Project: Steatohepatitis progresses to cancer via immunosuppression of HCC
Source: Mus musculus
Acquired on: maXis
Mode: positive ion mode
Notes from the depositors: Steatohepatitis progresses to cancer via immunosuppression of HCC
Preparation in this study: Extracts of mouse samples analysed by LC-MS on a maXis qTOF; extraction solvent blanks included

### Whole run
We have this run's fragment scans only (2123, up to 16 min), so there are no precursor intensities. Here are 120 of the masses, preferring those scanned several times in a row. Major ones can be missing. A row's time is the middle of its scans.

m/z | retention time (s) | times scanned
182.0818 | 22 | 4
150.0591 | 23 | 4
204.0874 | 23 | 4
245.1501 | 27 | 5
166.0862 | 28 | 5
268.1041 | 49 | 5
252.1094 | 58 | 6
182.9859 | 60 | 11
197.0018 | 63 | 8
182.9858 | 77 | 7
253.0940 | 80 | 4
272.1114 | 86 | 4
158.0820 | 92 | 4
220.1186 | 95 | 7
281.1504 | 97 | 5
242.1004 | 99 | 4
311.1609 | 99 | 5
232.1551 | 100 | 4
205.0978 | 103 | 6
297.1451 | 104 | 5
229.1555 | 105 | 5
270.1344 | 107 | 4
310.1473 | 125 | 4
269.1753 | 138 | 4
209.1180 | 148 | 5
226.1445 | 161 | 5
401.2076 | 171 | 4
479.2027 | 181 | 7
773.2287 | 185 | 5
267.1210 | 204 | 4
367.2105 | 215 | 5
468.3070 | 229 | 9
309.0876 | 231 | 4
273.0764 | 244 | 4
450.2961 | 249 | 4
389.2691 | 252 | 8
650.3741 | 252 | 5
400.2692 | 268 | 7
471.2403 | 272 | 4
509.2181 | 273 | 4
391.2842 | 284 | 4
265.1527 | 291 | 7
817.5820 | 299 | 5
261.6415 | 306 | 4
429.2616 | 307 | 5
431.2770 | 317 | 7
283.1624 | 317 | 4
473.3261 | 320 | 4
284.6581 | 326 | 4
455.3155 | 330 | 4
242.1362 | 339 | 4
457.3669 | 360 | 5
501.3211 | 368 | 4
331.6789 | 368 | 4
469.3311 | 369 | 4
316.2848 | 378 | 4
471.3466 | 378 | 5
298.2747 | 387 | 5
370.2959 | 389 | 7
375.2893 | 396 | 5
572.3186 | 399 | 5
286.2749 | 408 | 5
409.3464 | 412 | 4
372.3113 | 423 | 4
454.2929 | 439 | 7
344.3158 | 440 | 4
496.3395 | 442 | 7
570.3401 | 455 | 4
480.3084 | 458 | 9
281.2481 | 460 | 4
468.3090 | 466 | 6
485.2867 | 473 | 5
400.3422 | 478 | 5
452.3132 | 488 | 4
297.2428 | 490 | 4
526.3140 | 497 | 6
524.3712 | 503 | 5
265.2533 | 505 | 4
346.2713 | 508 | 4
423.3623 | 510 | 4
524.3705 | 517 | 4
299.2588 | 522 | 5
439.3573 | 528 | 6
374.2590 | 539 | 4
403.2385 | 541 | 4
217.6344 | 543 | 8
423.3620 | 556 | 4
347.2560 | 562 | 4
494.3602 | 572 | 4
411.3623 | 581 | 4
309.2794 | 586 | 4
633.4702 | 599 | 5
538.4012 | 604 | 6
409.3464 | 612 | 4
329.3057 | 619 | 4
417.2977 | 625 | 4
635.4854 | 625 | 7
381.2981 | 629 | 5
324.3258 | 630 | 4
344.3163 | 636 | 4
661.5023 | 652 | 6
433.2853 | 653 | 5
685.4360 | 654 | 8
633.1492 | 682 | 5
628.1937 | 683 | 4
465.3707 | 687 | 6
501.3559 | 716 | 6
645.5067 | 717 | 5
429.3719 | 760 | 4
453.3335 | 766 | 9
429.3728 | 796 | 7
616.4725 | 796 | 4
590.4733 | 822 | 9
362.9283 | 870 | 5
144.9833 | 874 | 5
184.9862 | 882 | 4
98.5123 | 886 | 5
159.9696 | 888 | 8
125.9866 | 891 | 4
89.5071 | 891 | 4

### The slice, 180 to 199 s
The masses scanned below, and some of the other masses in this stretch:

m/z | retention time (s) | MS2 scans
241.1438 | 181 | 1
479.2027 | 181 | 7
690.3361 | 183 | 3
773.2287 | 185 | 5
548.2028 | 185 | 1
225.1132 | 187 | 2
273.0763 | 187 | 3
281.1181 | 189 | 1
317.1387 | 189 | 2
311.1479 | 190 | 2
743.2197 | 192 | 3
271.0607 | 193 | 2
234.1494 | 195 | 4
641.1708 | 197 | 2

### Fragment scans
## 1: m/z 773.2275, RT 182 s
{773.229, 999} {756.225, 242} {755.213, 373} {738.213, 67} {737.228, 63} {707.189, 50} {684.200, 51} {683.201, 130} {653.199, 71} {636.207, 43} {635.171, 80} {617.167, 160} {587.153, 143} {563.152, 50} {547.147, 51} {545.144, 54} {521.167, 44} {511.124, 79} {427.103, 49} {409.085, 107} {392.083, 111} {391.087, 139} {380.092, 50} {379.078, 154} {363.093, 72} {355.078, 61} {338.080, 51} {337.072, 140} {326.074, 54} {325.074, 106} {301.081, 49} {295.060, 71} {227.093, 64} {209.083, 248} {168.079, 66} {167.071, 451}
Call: Ion formula probably C37H41O18+.
Peak assignments:
167.071 C9H11O3+
168.079 C9H12O3+•
227.093 C11H15O5+
295.060 C17H11O5+
337.072 C19H13O6+
338.080 C19H14O6+•
363.093 C14H19O11+
380.092 C21H16O7+•
391.087 C15H19O12+
427.103 C22H19O9+
511.124 C26H23O11+
521.167 C25H29O12+
545.144 C30H25O10+
547.147 C26H27O13+
563.152 C30H27O11+
683.201 C34H35O15+
738.213 C37H38O16+•
756.225 C37H40O17+•
773.229 C37H41O18+ precursor

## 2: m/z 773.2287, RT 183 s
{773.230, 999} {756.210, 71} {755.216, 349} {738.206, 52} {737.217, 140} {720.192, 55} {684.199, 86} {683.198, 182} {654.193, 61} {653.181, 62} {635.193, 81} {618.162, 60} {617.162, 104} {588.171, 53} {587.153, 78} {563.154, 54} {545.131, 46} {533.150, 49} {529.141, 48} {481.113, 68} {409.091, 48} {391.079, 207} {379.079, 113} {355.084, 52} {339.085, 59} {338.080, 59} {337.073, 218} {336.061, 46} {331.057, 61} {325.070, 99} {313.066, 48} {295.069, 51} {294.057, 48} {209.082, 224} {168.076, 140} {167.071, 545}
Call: Ion formula probably C37H41O18+.
Peak assignments:
167.071 C9H11O3+
209.082 C11H13O4+
325.070 C18H13O6+
337.073 C19H13O6+
339.085 C19H15O6+
355.084 C19H15O7+
391.079 C22H15O7+
409.091 C22H17O8+
481.113 C25H21O10+
529.141 C19H29O17+
533.150 C22H29O15+
545.131 C26H25O13+
563.154 C30H27O11+
618.162 C29H30O15+•
654.193 C33H34O14+•
683.198 C34H35O15+
720.192 C33H36O18+•
755.216 C37H39O17+
773.230 C37H41O18+ precursor
Possible structures for C37H40O18 [M+H]+ (probability):
COc1cc(CCC(=O)OC2C(c3c(O)c(C4OC(CO)C(O)C(O)C4O)c(O)c4c(=O)cc(-c5ccc(O)cc5)oc34)OC(CO)C(O)C2O)ccc1O (10%)
not listed (90%)

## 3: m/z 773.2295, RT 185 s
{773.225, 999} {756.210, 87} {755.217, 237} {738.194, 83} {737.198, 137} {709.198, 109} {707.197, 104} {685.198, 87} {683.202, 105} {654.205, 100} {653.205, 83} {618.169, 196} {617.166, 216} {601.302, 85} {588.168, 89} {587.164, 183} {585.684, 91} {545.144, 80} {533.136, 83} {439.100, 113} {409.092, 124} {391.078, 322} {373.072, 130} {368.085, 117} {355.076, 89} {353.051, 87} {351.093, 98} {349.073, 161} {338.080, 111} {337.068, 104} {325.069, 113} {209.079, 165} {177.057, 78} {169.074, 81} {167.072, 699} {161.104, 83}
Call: Ion formula probably C37H41O18+.
Peak assignments:
167.072 C9H11O3+
325.069 C18H13O6+
338.080 C19H14O6+•
349.073 C20H13O6+
351.093 C13H19O11+
353.051 C15H13O10+
373.072 C22H13O6+
409.092 C22H17O8+
533.136 C18H29O18+
545.144 C30H25O10+
587.164 C25H31O16+
653.205 C30H37O16+
683.202 C34H35O15+
707.197 C36H35O15+
709.198 C32H37O18+
755.217 C37H39O17+
773.225 C37H41O18+ precursor

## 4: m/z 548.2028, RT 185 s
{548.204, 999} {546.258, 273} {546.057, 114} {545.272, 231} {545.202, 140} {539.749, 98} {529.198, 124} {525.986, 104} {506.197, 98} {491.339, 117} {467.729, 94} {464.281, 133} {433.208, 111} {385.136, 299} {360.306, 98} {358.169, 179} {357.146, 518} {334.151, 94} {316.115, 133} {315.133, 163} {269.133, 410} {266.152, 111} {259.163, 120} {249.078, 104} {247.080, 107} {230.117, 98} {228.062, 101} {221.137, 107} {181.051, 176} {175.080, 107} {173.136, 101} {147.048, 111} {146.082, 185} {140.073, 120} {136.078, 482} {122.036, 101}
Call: Ion formula probably C29H30N3O8+.

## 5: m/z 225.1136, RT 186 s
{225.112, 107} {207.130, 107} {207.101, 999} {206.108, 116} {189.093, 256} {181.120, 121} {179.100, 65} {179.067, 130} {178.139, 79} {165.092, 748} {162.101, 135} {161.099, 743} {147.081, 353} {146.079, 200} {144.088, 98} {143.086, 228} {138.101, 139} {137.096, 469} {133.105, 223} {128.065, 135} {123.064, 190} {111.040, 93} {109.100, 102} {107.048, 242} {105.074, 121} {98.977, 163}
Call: Ion formula probably C12H17O4+.
Peak assignments:
109.100 C8H13+
137.096 C9H13O+
143.086 C11H11+
147.081 C10H11O+
165.092 C10H13O2+
189.093 C12H13O2+
207.101 C12H15O3+
225.112 C12H17O4+ precursor

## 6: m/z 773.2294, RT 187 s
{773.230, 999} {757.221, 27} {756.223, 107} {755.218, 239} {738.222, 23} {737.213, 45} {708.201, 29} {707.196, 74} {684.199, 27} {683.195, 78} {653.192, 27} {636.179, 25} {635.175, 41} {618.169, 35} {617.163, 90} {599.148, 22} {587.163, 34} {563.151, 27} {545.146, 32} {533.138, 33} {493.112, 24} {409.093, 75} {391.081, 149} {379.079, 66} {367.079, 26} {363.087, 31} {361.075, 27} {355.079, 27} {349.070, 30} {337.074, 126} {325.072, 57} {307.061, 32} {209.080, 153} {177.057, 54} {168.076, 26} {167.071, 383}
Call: Likely formula C37H40O18 ([M+H]+, ion C37H41O18+). Likely class: Flavonoids.
Peak assignments:
167.071 C9H11O3+
209.080 C11H13O4+
307.061 C18H11O5+
325.072 C18H13O6+
349.070 C20H13O6+
361.075 C14H17O11+
363.087 C21H15O6+
367.079 C20H15O7+
379.079 C21H15O7+
391.081 C22H15O7+
409.093 C22H17O8+
493.112 C26H21O10+
533.138 C18H29O18+
545.146 C30H25O10+
587.163 C25H31O16+
635.175 C33H31O13+
653.192 C33H33O14+
683.195 C34H35O15+
707.196 C36H35O15+
737.213 C37H37O16+
755.218 C37H39O17+
773.230 C37H41O18+ precursor

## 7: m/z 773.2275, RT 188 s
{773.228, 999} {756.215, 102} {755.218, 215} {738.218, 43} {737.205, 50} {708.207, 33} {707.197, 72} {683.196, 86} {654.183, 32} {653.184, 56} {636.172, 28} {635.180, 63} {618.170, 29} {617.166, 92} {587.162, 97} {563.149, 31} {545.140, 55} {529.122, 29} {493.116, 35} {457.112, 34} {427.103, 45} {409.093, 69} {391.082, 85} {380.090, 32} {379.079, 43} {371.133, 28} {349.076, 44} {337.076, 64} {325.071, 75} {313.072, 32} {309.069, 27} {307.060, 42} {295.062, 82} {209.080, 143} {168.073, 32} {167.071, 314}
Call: Ion formula probably C37H41O18+. This scan alone may not settle the call.
Peak assignments:
167.071 C9H11O3+
209.080 C11H13O4+
295.062 C17H11O5+
307.060 C18H11O5+
313.072 C17H13O6+
325.071 C18H13O6+
337.076 C12H17O11+
349.076 C13H17O11+
371.133 C17H23O9+
379.079 C21H15O7+
380.090 C21H16O7+•
391.082 C22H15O7+
409.093 C22H17O8+
427.103 C22H19O9+
457.112 C23H21O10+
493.116 C26H21O10+
529.122 C22H25O15+
545.140 C19H29O18+
587.162 C25H31O16+
653.184 C33H33O14+
654.183 C29H34O17+•
683.196 C34H35O15+
707.197 C36H35O15+
708.207 C36H36O15+•
737.205 C37H37O16+
738.218 C37H38O16+•
755.218 C37H39O17+
773.228 C37H41O18+ precursor

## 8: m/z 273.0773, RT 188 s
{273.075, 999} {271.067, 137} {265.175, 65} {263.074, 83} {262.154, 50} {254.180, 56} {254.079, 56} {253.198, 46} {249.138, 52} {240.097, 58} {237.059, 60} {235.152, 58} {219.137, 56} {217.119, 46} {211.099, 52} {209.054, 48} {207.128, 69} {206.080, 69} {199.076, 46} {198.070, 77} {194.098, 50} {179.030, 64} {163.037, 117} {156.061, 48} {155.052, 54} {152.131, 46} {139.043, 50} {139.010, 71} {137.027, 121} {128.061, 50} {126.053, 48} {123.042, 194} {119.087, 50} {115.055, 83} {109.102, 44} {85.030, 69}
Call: The ion is C15H13O5+. This scan alone may not settle the call.

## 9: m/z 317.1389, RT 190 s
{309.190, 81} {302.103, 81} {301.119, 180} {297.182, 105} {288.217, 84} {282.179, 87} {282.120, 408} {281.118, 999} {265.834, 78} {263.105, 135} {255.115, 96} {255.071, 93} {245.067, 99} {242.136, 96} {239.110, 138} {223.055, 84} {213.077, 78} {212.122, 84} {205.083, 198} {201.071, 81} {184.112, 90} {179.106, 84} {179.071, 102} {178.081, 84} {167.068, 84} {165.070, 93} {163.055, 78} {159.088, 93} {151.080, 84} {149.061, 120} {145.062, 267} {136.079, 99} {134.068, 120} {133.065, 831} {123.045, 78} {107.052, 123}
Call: Likely formula C18H20O5 ([M+H]+, ion C18H21O5+).
Peak assignments:
123.045 C7H7O2+
133.065 C9H9O+
149.061 C9H9O2+
163.055 C13H7+
165.070 C13H9+
179.071 C10H11O3+
179.106 C11H15O2+
201.071 C16H9+
213.077 C10H13O5+
281.118 C18H17O3+

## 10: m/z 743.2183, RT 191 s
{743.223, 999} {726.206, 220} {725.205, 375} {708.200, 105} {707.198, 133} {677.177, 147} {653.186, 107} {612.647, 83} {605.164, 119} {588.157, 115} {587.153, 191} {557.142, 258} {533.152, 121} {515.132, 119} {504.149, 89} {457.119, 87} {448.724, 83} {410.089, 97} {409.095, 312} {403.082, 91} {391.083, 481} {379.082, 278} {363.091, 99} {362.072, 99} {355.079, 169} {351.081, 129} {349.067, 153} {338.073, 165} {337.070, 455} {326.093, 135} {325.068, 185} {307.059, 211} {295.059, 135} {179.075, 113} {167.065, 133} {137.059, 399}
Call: Mass differences fit H2O to 725.205, 2 H2O to 707.198. Formula candidates: C37H35N4O13+ 0.10.

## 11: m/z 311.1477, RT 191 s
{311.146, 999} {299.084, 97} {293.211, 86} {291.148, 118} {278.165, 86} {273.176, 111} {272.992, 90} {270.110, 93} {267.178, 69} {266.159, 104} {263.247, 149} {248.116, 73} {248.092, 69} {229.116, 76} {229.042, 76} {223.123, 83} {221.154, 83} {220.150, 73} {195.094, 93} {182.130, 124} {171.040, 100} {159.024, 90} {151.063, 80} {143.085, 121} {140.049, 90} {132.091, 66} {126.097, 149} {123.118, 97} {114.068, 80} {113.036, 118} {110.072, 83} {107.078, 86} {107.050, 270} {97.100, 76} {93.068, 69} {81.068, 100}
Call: Ion formula probably C14H24NaO6+. This ion alone may not settle the call.

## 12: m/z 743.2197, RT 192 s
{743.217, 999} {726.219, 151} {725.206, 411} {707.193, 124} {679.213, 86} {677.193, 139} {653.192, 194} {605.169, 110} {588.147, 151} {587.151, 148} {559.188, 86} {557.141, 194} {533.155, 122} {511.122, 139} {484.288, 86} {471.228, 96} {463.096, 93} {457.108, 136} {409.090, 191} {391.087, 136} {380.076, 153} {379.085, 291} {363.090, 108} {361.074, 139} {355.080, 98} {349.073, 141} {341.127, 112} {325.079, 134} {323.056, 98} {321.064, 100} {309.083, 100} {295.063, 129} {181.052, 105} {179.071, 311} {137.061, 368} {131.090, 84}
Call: Mass differences fit H2O to 725.206. Low-mass fragments fit 137.061 C8H9O2+. Formula candidates: C37H35N4O13+ 0.20.

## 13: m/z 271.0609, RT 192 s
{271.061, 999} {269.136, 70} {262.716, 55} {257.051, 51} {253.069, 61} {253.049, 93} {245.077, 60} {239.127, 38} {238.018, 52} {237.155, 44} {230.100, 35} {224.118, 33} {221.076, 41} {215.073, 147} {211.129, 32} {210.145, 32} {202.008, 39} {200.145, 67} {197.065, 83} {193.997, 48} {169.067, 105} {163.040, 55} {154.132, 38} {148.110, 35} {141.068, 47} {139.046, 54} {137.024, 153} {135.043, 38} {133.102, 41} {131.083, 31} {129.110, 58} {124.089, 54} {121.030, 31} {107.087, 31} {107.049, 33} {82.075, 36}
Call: The ion is C15H11O5+.

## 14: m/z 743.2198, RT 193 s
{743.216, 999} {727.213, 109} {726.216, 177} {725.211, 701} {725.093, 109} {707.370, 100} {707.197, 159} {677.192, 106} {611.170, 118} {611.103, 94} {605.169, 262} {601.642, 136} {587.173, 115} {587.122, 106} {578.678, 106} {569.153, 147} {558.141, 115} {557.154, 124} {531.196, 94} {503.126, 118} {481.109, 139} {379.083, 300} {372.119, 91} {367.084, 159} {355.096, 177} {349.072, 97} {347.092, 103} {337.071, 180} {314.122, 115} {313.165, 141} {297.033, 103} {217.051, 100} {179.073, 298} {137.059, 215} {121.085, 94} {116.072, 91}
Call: Mass differences fit H2O to 725.211, 2 H2O to 707.197. Low-mass fragments fit 121.085 C5H13O3+, 116.072 C5H10NO2+. Formula candidates: C37H35N4O13+ 0.17.

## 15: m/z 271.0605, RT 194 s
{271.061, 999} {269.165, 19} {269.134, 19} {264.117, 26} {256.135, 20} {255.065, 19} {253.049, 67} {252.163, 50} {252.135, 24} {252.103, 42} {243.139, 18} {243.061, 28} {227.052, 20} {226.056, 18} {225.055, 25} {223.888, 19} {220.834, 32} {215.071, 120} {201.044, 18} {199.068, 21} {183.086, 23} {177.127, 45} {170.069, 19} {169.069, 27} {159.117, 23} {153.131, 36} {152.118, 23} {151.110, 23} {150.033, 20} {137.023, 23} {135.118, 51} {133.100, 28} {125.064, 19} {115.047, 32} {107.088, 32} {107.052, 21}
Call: The ion is C15H11O5+.

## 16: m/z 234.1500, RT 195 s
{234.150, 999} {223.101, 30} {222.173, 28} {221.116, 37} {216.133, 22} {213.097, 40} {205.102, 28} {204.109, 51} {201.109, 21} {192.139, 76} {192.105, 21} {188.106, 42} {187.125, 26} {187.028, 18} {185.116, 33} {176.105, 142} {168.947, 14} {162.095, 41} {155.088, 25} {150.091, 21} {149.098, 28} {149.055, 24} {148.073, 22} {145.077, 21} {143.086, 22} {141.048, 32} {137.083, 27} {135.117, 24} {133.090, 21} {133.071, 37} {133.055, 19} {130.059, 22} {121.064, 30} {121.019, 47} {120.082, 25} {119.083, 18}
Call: Ion formula probably C14H20NO2+.

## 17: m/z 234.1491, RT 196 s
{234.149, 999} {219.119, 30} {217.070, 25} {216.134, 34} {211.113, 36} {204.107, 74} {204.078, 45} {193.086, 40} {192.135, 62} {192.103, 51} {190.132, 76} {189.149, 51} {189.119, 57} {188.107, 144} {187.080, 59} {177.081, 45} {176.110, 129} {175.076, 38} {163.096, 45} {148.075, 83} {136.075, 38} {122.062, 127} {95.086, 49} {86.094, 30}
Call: The ion is C14H20NO2+.

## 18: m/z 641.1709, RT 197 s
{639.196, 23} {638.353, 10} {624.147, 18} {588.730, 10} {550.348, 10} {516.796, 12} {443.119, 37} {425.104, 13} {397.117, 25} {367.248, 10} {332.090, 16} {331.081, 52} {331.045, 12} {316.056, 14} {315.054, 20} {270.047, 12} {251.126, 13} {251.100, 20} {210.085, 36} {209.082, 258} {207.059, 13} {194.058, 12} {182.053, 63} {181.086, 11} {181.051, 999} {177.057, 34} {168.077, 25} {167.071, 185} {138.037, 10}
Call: Ion formula probably C28H33O17+.
Peak assignments:
167.071 C9H11O3+
181.051 C9H9O4+
209.082 C11H13O4+
331.081 C17H15O7+

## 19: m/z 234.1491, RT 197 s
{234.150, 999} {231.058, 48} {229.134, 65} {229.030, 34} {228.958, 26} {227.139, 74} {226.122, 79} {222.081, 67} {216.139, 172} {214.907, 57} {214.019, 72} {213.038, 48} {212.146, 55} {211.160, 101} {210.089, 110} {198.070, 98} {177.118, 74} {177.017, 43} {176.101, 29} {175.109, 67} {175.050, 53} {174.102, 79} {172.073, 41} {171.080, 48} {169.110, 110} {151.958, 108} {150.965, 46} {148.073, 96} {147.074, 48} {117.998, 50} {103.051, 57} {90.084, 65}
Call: Ion formula probably C14H20NO2+.

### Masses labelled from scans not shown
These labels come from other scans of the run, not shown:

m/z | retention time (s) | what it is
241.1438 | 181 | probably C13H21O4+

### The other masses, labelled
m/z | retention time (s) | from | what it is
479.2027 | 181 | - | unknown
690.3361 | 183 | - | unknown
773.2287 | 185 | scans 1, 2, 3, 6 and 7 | probably C37H40O18 [M+H]+
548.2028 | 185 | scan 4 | tentatively C29H30N3O8+
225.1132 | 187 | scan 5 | tentatively C12H17O4+
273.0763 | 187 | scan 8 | probably C15H13O5+
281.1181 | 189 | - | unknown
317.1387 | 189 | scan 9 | probably C18H20O5 [M+H]+
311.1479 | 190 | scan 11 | tentatively C14H24NaO6+
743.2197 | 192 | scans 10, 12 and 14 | unknown
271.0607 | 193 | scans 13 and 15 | probably C15H11O5+
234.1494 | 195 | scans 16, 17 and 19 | tentatively C14H20NO2+
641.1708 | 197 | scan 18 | tentatively C28H33O17+